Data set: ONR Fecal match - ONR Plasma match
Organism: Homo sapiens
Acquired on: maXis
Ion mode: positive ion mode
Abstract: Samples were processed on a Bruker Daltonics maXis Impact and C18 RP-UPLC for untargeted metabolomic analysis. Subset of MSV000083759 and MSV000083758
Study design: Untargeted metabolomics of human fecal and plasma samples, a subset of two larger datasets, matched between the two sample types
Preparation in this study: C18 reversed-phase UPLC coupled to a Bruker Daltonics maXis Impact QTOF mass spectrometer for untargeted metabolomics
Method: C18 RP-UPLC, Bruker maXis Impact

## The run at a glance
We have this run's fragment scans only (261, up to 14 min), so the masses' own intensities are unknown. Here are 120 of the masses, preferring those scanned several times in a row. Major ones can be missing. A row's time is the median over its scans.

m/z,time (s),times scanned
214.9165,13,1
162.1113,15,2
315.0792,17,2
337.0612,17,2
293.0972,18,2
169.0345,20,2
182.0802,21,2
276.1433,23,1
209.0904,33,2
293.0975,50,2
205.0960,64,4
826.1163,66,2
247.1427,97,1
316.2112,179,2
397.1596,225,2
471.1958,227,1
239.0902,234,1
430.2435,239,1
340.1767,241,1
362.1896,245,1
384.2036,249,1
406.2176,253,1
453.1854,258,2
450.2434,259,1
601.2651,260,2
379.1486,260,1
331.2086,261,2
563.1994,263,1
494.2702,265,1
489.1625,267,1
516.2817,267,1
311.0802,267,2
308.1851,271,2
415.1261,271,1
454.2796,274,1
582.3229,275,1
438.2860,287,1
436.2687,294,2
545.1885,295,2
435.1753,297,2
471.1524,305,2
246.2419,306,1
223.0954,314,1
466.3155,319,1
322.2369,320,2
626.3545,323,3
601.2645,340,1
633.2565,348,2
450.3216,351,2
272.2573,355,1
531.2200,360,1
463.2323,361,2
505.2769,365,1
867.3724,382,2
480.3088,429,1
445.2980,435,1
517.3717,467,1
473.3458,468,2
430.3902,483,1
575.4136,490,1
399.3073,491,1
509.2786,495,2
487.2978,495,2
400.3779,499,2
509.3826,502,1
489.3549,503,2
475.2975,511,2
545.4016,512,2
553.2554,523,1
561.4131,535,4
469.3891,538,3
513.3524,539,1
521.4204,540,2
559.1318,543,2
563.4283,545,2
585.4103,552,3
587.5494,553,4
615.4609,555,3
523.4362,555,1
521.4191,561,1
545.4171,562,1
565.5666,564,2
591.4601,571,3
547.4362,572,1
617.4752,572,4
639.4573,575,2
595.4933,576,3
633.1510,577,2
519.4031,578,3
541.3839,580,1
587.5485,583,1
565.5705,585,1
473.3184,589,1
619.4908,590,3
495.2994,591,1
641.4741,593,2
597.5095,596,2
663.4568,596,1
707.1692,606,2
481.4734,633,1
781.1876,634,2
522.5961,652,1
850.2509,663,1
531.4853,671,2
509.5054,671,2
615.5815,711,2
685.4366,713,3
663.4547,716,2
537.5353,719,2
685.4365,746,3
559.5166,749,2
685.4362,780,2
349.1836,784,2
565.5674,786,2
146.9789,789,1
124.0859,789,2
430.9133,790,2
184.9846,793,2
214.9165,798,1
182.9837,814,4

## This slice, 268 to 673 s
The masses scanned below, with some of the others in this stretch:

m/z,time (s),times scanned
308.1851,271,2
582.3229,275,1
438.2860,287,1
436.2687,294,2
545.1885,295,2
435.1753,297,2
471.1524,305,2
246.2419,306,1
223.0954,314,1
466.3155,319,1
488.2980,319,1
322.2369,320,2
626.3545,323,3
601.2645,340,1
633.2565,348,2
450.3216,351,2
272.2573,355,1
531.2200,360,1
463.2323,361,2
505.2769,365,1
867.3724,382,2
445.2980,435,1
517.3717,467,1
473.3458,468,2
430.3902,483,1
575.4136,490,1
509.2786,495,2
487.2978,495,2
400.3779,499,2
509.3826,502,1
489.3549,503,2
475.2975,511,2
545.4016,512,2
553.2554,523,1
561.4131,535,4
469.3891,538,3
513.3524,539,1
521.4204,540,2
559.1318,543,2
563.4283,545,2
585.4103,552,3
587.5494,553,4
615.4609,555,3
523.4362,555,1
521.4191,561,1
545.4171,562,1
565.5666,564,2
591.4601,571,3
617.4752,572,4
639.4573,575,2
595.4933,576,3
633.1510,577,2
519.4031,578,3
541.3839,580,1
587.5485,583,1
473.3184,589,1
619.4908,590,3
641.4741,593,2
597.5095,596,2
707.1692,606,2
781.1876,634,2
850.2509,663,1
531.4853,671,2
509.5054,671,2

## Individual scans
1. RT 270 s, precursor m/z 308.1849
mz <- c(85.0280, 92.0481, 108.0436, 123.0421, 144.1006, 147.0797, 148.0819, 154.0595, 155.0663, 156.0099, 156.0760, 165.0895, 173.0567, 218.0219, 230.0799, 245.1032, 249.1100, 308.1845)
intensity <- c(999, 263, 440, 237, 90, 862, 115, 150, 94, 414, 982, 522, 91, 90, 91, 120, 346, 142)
Precursor loses C3H9N to 249.1100. Candidate ion formulas, none certain: C17H26NO4+, score 0.60. Assuming C17H26NO4+: peaks explained: 249.1100 C14H17O4+, 165.0895 C10H13O2+, 147.0797 C10H11O+, 144.1006 C7H14NO2+, 123.0421 C7H7O2+, 108.0436 C6H6NO+, 92.0481 C6H6N+, 85.0280 C4H5O2+. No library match.

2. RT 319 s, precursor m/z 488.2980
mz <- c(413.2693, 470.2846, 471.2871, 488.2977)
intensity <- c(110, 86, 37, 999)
[M+Na]+ of C26H43NO6; probably glycocholic acid, CC(CCC(=O)NCC(=O)O)C1CCC2C3C(O)CC4CC(O)CCC4(C)C3CC(O)C12C or a near isomer. Estimated probability 0.81.
Ranked candidates for C26H43NO6 [M+Na]+:
  glycocholic acid, CC(CCC(=O)NCC(=O)O)C1CCC2C3C(O)CC4CC(O)CCC4(C)C3CC(O)C12C: 0.32
  CC(CCC(=O)NCC(=O)O)C1CCC2C3CC(O)C4CC(O)CCC4(C)C3CC(O)C12C: 0.10
  CC(CCC(=O)NCC(=O)O)C1CCC2C3(O)CCC4CC(O)CCC4(C)C3CC(O)C12C: 0.09
  other: 0.49
Fragment ions:
  413.2693 C26H37O4+
  470.2846 C26H41NNaO5+ loss of H2O
  488.2977 C26H43NNaO6+ (precursor)

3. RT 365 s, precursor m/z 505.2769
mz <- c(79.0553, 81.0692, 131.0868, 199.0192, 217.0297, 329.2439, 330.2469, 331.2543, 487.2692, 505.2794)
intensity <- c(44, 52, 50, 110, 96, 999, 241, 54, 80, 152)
Ion C26H42NaO8+, likely [M+Na]+ of C26H42O8; structure open. Estimated probability 0.89.
Fragment ions:
  79.0553 C6H7+
  81.0692 C6H9+
  199.0192 C6H8NaO6+
  217.0297 C6H10NaO7+
  331.2543 C20H36NaO2+

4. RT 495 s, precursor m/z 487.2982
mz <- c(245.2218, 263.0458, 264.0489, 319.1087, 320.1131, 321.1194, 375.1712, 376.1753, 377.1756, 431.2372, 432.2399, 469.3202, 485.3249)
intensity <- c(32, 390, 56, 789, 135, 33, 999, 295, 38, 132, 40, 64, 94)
Tentatively CC(C)(C)c1cc2c(c(C(C)(C)C)c1)OP(=O)(O)Oc1c(cc(C(C)(C)C)cc1C(C)(C)C)C2 (C29H43O4P, [M+H]+). Estimated probability 0.57.
Ranked candidates for C29H43O4P [M+H]+:
  CC(C)(C)c1cc2c(c(C(C)(C)C)c1)OP(=O)(O)Oc1c(cc(C(C)(C)C)cc1C(C)(C)C)C2: 0.57
  other: 0.43
Fragment ions:
  319.1087 C17H20O4P+
  375.1712 C21H28O4P+

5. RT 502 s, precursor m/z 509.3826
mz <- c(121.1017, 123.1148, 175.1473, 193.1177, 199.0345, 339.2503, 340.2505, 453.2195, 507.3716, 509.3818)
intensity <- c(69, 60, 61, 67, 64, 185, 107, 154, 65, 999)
Best ion formula, uncertain: C30H53O6+.

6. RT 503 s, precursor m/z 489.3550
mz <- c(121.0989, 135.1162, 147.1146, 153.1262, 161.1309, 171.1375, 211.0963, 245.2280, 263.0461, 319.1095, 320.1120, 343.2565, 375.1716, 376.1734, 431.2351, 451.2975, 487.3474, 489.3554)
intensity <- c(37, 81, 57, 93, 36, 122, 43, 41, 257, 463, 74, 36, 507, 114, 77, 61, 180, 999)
By mass alone: 135.1162 C10H15+. No formula scored well. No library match.

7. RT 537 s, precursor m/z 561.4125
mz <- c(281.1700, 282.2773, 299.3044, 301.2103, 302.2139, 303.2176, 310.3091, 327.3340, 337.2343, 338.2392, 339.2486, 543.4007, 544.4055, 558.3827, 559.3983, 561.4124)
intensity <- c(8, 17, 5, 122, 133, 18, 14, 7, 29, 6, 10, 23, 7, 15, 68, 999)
Precursor loses H2O to 543.4007. No formula scored well. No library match.

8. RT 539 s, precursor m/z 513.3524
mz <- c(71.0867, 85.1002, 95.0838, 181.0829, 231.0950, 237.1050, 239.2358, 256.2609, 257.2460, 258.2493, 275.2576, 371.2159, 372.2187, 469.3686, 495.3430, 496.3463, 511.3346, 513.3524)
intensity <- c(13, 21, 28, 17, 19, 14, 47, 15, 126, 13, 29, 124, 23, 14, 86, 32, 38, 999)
Candidate ion formulas, none certain: C27H49N2O7+, score 0.67. Top candidate: [M+H]+ of C27H48N2O7. Assuming C27H49N2O7+: fragment formulas: 495.3430 C27H47N2O6+, 371.2159 C18H31N2O6+, 275.2576 C16H35O3+, 257.2460 C16H33O2+, 256.2609 C16H34NO+, 239.2358 C16H31O+, 237.1050 C8H17N2O6+, 231.0950 C9H15N2O5+, 181.0829 C10H13O3+, 95.0838 C7H11+, 85.1002 C6H13+, 71.0867 C5H11+. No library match.

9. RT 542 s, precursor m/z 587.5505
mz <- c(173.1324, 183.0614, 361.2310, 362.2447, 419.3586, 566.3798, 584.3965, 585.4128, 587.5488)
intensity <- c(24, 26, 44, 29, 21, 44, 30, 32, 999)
Best ion formula, uncertain: C36H76O3P+.

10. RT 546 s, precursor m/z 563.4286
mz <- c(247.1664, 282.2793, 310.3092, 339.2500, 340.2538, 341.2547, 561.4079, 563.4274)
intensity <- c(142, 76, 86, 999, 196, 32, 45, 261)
Best ion formula, uncertain: C32H60NaO6+. Estimated probability 0.59.

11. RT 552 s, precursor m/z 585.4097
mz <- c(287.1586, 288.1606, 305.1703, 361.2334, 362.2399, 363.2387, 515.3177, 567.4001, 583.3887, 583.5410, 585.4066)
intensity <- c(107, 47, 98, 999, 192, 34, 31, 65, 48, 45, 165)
Candidate ion formulas, none certain: C31H57N2O8+, score 0.25. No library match.

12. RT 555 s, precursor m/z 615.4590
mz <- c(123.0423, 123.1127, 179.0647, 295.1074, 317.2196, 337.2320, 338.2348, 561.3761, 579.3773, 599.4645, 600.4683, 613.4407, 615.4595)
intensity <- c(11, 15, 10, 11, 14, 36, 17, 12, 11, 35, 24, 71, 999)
Ion C36H64NaO6+, likely [M+Na]+ of C36H64O6; structure open.

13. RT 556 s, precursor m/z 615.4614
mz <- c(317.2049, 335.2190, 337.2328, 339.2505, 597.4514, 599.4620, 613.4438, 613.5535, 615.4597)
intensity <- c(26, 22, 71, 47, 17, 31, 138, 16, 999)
Ion C36H64NaO6+, likely [M+Na]+ of C36H64O6; structure open.

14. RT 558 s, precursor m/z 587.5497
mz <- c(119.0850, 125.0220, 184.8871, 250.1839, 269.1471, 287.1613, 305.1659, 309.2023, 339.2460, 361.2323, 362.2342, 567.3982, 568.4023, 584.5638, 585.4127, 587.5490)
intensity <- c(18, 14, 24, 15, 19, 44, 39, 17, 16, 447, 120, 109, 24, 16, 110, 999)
Ion formula C36H72N2NaO2+; adduct and structure open. Another ion of the same compound would help confirm this.

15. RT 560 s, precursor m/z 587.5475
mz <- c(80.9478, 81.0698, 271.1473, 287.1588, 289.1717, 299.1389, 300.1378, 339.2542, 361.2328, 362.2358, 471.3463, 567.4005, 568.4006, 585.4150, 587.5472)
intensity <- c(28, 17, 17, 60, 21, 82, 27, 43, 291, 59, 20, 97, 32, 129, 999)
Ion formula C36H72N2NaO2+; adduct and structure open. Another ion of the same compound would help confirm this.

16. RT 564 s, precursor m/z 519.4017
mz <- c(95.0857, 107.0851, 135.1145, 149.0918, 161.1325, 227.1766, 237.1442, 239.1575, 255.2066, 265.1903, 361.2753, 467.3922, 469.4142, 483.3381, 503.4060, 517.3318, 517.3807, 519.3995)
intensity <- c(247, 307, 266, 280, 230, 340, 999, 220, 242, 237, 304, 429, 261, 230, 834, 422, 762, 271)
By mass alone: 107.0851 C8H11+, 95.0857 C7H11+. No formula scored well. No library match.

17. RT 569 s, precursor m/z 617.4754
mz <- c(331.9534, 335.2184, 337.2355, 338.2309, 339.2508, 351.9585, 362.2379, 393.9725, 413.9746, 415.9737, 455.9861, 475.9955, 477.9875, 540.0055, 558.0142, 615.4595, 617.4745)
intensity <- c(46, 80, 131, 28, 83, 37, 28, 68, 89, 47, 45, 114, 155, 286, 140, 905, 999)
Best ion formula, uncertain: C36H66NaO6+. This scan alone may not settle the call.

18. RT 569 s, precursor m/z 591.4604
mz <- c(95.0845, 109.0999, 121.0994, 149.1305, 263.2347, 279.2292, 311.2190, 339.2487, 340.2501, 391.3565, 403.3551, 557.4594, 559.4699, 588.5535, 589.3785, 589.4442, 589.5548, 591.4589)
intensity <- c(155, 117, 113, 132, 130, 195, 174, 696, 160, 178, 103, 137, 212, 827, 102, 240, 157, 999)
No formula scored well. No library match.

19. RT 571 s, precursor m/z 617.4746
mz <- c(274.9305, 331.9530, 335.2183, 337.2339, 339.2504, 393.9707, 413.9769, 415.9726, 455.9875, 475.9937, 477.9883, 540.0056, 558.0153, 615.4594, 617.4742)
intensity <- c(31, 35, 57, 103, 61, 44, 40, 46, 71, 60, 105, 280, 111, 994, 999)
Best ion formula, uncertain: C36H66NaO6+. This scan alone may not settle the call.

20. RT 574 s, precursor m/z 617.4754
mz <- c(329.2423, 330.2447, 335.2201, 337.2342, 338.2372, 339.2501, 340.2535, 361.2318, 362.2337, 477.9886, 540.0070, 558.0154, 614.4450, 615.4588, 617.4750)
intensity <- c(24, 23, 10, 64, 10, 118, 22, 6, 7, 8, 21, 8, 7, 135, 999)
Ion C36H66NaO6+, likely [M+Na]+ of C36H66O6; structure open. Estimated probability 0.82.
Fragment ions:
  361.2318 C20H34NaO4+
  617.4750 C36H66NaO6+ (precursor)

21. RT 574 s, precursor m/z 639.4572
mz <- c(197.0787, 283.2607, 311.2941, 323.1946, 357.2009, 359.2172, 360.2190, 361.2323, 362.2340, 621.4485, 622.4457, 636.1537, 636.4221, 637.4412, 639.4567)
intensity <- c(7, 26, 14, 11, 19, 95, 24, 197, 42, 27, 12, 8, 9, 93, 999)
Appears at about the same time as scan 20, and together they fit one molecule, C36H66O6, as [M+Na]+ there and [M+2Na-H]+ here. Going by this scan only: Candidate ion formulas, none certain: C35H63N2O8+, score 0.28. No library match.

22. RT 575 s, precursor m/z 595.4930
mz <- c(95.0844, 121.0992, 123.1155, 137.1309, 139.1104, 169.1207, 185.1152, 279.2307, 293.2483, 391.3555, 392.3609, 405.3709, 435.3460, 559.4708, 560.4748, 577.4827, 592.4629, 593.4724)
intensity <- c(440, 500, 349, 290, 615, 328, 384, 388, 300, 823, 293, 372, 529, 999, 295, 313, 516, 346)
Appears at about the same time as scan 20, and the two masses fit one molecule, C36H66O6, as [M+Na]+ there and [M+H]+ here. The ion is then C36H67O6+.
Ranked candidates for C36H66O6 [M+H]+:
  13,24-dioxohexatriacontanedioic acid, O=C(O)CCCCCCCCCCCC(=O)CCCCCCCCCCC(=O)CCCCCCCCCCCC(=O)O: 0.04
  CCCCCCC(O)CC=CCCCCCCC(C(=O)O)C(=CCCCCCCCCO)CCCCCCCC(=O)O: 0.03
  other: 0.93
Fragment ions:
  95.0844 C7H11+
  121.0992 C9H13+
  123.1155 C9H15+
  137.1309 C10H17+
  139.1104 C9H15O+
  169.1207 C10H17O2+
  185.1152 C10H17O3+
  279.2307 C18H31O2+
  293.2483 C19H33O2+
  391.3555 C26H47O2+
  405.3709 C27H49O2+
  435.3460 C27H47O4+
  559.4708 C36H63O4+ loss of 2 H2O
  577.4827 C36H65O5+ loss of H2O

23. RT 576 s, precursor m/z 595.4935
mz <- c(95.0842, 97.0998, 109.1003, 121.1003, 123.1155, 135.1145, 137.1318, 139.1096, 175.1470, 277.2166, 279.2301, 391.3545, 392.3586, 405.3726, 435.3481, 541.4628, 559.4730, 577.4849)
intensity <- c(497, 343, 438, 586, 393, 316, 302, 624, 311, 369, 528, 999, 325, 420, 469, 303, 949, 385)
Appears at about the same time as scan 20, and together they fit one molecule, C36H66O6, as [M+Na]+ there and [M+H]+ here. The ion is then C36H67O6+.
Ranked candidates for C36H66O6 [M+H]+:
  13,24-dioxohexatriacontanedioic acid, O=C(O)CCCCCCCCCCCC(=O)CCCCCCCCCCC(=O)CCCCCCCCCCCC(=O)O: 0.04
  CCCCCCC(O)CC=CCCCCCCC(C(=O)O)C(=CCCCCCCCCO)CCCCCCCC(=O)O: 0.03
  other: 0.93
Fragment ions:
  95.0842 C7H11+
  97.0998 C7H13+
  109.1003 C8H13+
  121.1003 C9H13+
  123.1155 C9H15+
  135.1145 C10H15+
  137.1318 C10H17+
  139.1096 C9H15O+
  175.1470 C13H19+
  277.2166 C18H29O2+
  279.2301 C18H31O2+
  391.3545 C26H47O2+
  405.3726 C27H49O2+
  435.3481 C27H47O4+
  541.4628 C36H61O3+ loss of 3 H2O
  559.4730 C36H63O4+ loss of 2 H2O

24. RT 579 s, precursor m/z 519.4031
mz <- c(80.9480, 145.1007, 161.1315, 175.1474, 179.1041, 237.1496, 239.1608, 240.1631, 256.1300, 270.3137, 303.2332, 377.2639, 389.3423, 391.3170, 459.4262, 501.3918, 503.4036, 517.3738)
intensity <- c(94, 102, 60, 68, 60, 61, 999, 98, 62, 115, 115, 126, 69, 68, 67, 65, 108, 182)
No formula scored well. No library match.

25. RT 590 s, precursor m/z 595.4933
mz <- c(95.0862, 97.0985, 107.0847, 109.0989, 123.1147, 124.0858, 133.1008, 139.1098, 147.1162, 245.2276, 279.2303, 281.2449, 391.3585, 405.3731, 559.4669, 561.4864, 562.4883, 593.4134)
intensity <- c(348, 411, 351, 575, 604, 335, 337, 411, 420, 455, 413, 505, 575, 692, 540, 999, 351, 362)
This mass peaks at the same time as that of scan 20, and the two masses fit one molecule, C36H66O6, as [M+Na]+ there and [M+H]+ here. Without that clue: Precursor loses 2 H2O to 559.4669. By mass alone: 97.0985 C7H13+, 95.0862 C7H11+. No formula scored well. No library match.

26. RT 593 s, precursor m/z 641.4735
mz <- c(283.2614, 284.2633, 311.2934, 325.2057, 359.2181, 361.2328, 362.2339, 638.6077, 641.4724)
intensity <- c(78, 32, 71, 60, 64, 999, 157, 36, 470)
Candidate ion formulas, none certain: C35H65N2O8+, score 0.09. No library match.

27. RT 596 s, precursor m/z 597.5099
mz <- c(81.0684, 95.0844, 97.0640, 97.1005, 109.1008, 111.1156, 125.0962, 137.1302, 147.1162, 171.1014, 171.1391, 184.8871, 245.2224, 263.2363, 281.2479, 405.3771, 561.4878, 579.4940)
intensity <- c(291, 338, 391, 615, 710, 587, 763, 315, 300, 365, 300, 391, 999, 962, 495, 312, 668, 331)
Precursor loses H2O to 579.4940, 2 H2O to 561.4878. By mass alone: 111.1156 C8H15+, 109.1008 C8H13+, 97.1005 C7H13+. Candidate ion formulas, none certain: C36H69O6+, score 0.43. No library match.

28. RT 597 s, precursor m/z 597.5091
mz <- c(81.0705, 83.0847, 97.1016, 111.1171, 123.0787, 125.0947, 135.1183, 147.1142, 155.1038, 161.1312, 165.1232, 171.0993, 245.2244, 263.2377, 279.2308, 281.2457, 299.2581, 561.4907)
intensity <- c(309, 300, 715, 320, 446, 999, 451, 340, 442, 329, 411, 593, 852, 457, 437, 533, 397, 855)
By mass alone: 111.1171 C8H15+, 97.1016 C7H13+, 83.0847 C6H11+, 81.0705 C6H9+. No formula scored well. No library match.

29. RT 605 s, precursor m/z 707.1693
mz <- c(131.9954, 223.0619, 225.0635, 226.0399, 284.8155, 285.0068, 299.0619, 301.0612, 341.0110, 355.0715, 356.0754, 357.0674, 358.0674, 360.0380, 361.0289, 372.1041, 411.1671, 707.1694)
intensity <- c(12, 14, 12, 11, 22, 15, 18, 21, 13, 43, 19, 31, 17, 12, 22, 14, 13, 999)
Likely siloxane background ion. This scan alone may not settle the call. Estimated probability 0.92.

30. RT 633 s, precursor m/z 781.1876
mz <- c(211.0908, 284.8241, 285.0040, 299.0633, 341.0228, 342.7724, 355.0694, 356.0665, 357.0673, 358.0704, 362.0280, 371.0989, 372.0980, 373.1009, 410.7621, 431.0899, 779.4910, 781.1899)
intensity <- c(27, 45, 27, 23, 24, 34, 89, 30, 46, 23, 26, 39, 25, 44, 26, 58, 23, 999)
Likely siloxane background ion. This scan alone may not settle the call. Estimated probability 0.93.

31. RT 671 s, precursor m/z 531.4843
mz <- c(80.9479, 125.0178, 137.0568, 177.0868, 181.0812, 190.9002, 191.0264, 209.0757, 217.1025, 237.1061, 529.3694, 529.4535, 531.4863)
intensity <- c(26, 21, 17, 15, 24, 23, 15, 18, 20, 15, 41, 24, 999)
Ion formula C32H64N2NaO2+; adduct and structure open. Another ion of the same compound would help confirm this.

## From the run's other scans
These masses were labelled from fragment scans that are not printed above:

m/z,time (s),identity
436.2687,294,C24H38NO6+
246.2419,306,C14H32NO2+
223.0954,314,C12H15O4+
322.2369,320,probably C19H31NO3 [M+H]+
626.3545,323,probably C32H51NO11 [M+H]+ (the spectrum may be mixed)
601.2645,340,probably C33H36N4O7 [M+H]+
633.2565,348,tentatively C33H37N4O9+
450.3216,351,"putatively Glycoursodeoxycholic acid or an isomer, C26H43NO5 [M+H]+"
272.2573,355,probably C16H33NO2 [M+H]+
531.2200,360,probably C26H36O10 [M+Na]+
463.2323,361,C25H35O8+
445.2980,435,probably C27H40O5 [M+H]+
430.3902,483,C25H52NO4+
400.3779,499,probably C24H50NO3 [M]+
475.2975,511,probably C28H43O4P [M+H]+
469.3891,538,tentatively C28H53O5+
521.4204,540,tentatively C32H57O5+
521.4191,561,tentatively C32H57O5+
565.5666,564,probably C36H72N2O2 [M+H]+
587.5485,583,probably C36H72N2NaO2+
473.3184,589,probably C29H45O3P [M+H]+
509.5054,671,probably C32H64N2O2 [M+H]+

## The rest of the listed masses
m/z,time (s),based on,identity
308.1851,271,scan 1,unknown
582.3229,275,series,"probably an ethoxylated polymer, one of a series 44.026 Da apart in neutral mass"
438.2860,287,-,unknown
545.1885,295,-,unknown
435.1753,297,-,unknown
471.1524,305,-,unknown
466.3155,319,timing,probably [M+H]+ of the molecule that gives 488.2980 (likely glycocholic acid or an isomer)
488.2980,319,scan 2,"likely glycocholic acid or an isomer, C26H43NO6 [M+Na]+"
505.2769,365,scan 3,probably C26H42O8 [M+Na]+
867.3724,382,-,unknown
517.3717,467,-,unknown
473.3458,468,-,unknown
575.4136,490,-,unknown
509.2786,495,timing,"probably [M+Na]+ of the molecule that gives 487.2978 (C29H43O4P), usually a lab contaminant"
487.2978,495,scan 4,"tentatively CC(C)(C)c1cc2c(c(C(C)(C)C)c1)OP(=O)(O)Oc1c(cc(C(C)(C)C)cc1C(C)(C)C)C2, C29H43O4P [M+H]+, usually a lab contaminant"
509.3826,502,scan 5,tentatively C30H53O6+
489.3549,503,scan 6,unknown
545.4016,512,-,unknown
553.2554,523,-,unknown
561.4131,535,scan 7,unknown
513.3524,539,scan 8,unknown
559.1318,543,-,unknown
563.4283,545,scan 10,tentatively C32H60NaO6+
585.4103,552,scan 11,unknown
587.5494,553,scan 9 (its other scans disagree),tentatively C36H76O3P+
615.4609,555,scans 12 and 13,probably C36H64O6 [M+Na]+
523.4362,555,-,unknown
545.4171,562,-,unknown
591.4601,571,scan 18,unknown
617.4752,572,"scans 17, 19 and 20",probably C36H66O6 [M+Na]+
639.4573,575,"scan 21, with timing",probably [M+2Na-H]+ of the molecule that gives 617.4752 (C36H66O6)
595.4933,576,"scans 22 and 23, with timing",probably [M+H]+ of the molecule that gives 617.4752 (C36H66O6)
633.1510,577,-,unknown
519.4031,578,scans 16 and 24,unknown
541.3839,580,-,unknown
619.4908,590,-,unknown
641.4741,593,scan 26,unknown
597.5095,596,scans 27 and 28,unknown
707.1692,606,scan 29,probably a siloxane background ion
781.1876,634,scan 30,probably a siloxane background ion
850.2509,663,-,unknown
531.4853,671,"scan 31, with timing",probably [M+Na]+ of the molecule that gives 509.5054 (C32H64N2O2)

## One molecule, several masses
- At 319 s, 2 masses probably come from one molecule, likely glycocholic acid or an isomer (C26H43NO6): 488.2980 [M+Na]+ and 466.3155 [M+H]+.
- At 495 s, 2 masses probably come from one molecule, tentatively CC(C)(C)c1cc2c(c(C(C)(C)C)c1)OP(=O)(O)Oc1c(cc(C(C)(C)C)cc1C(C)(C)C)C2 (C29H43O4P), usually a lab contaminant: 487.2978 [M+H]+ and 509.2786 [M+Na]+.
- At 572 s, 3 masses probably come from one molecule, C36H66O6: 617.4752 [M+Na]+, 595.4933 [M+H]+ and 639.4573 [M+2Na-H]+.
- At 671 s, 2 masses probably come from one molecule, C32H64N2O2: 509.5054 [M+H]+ and 531.4853 [M+Na]+.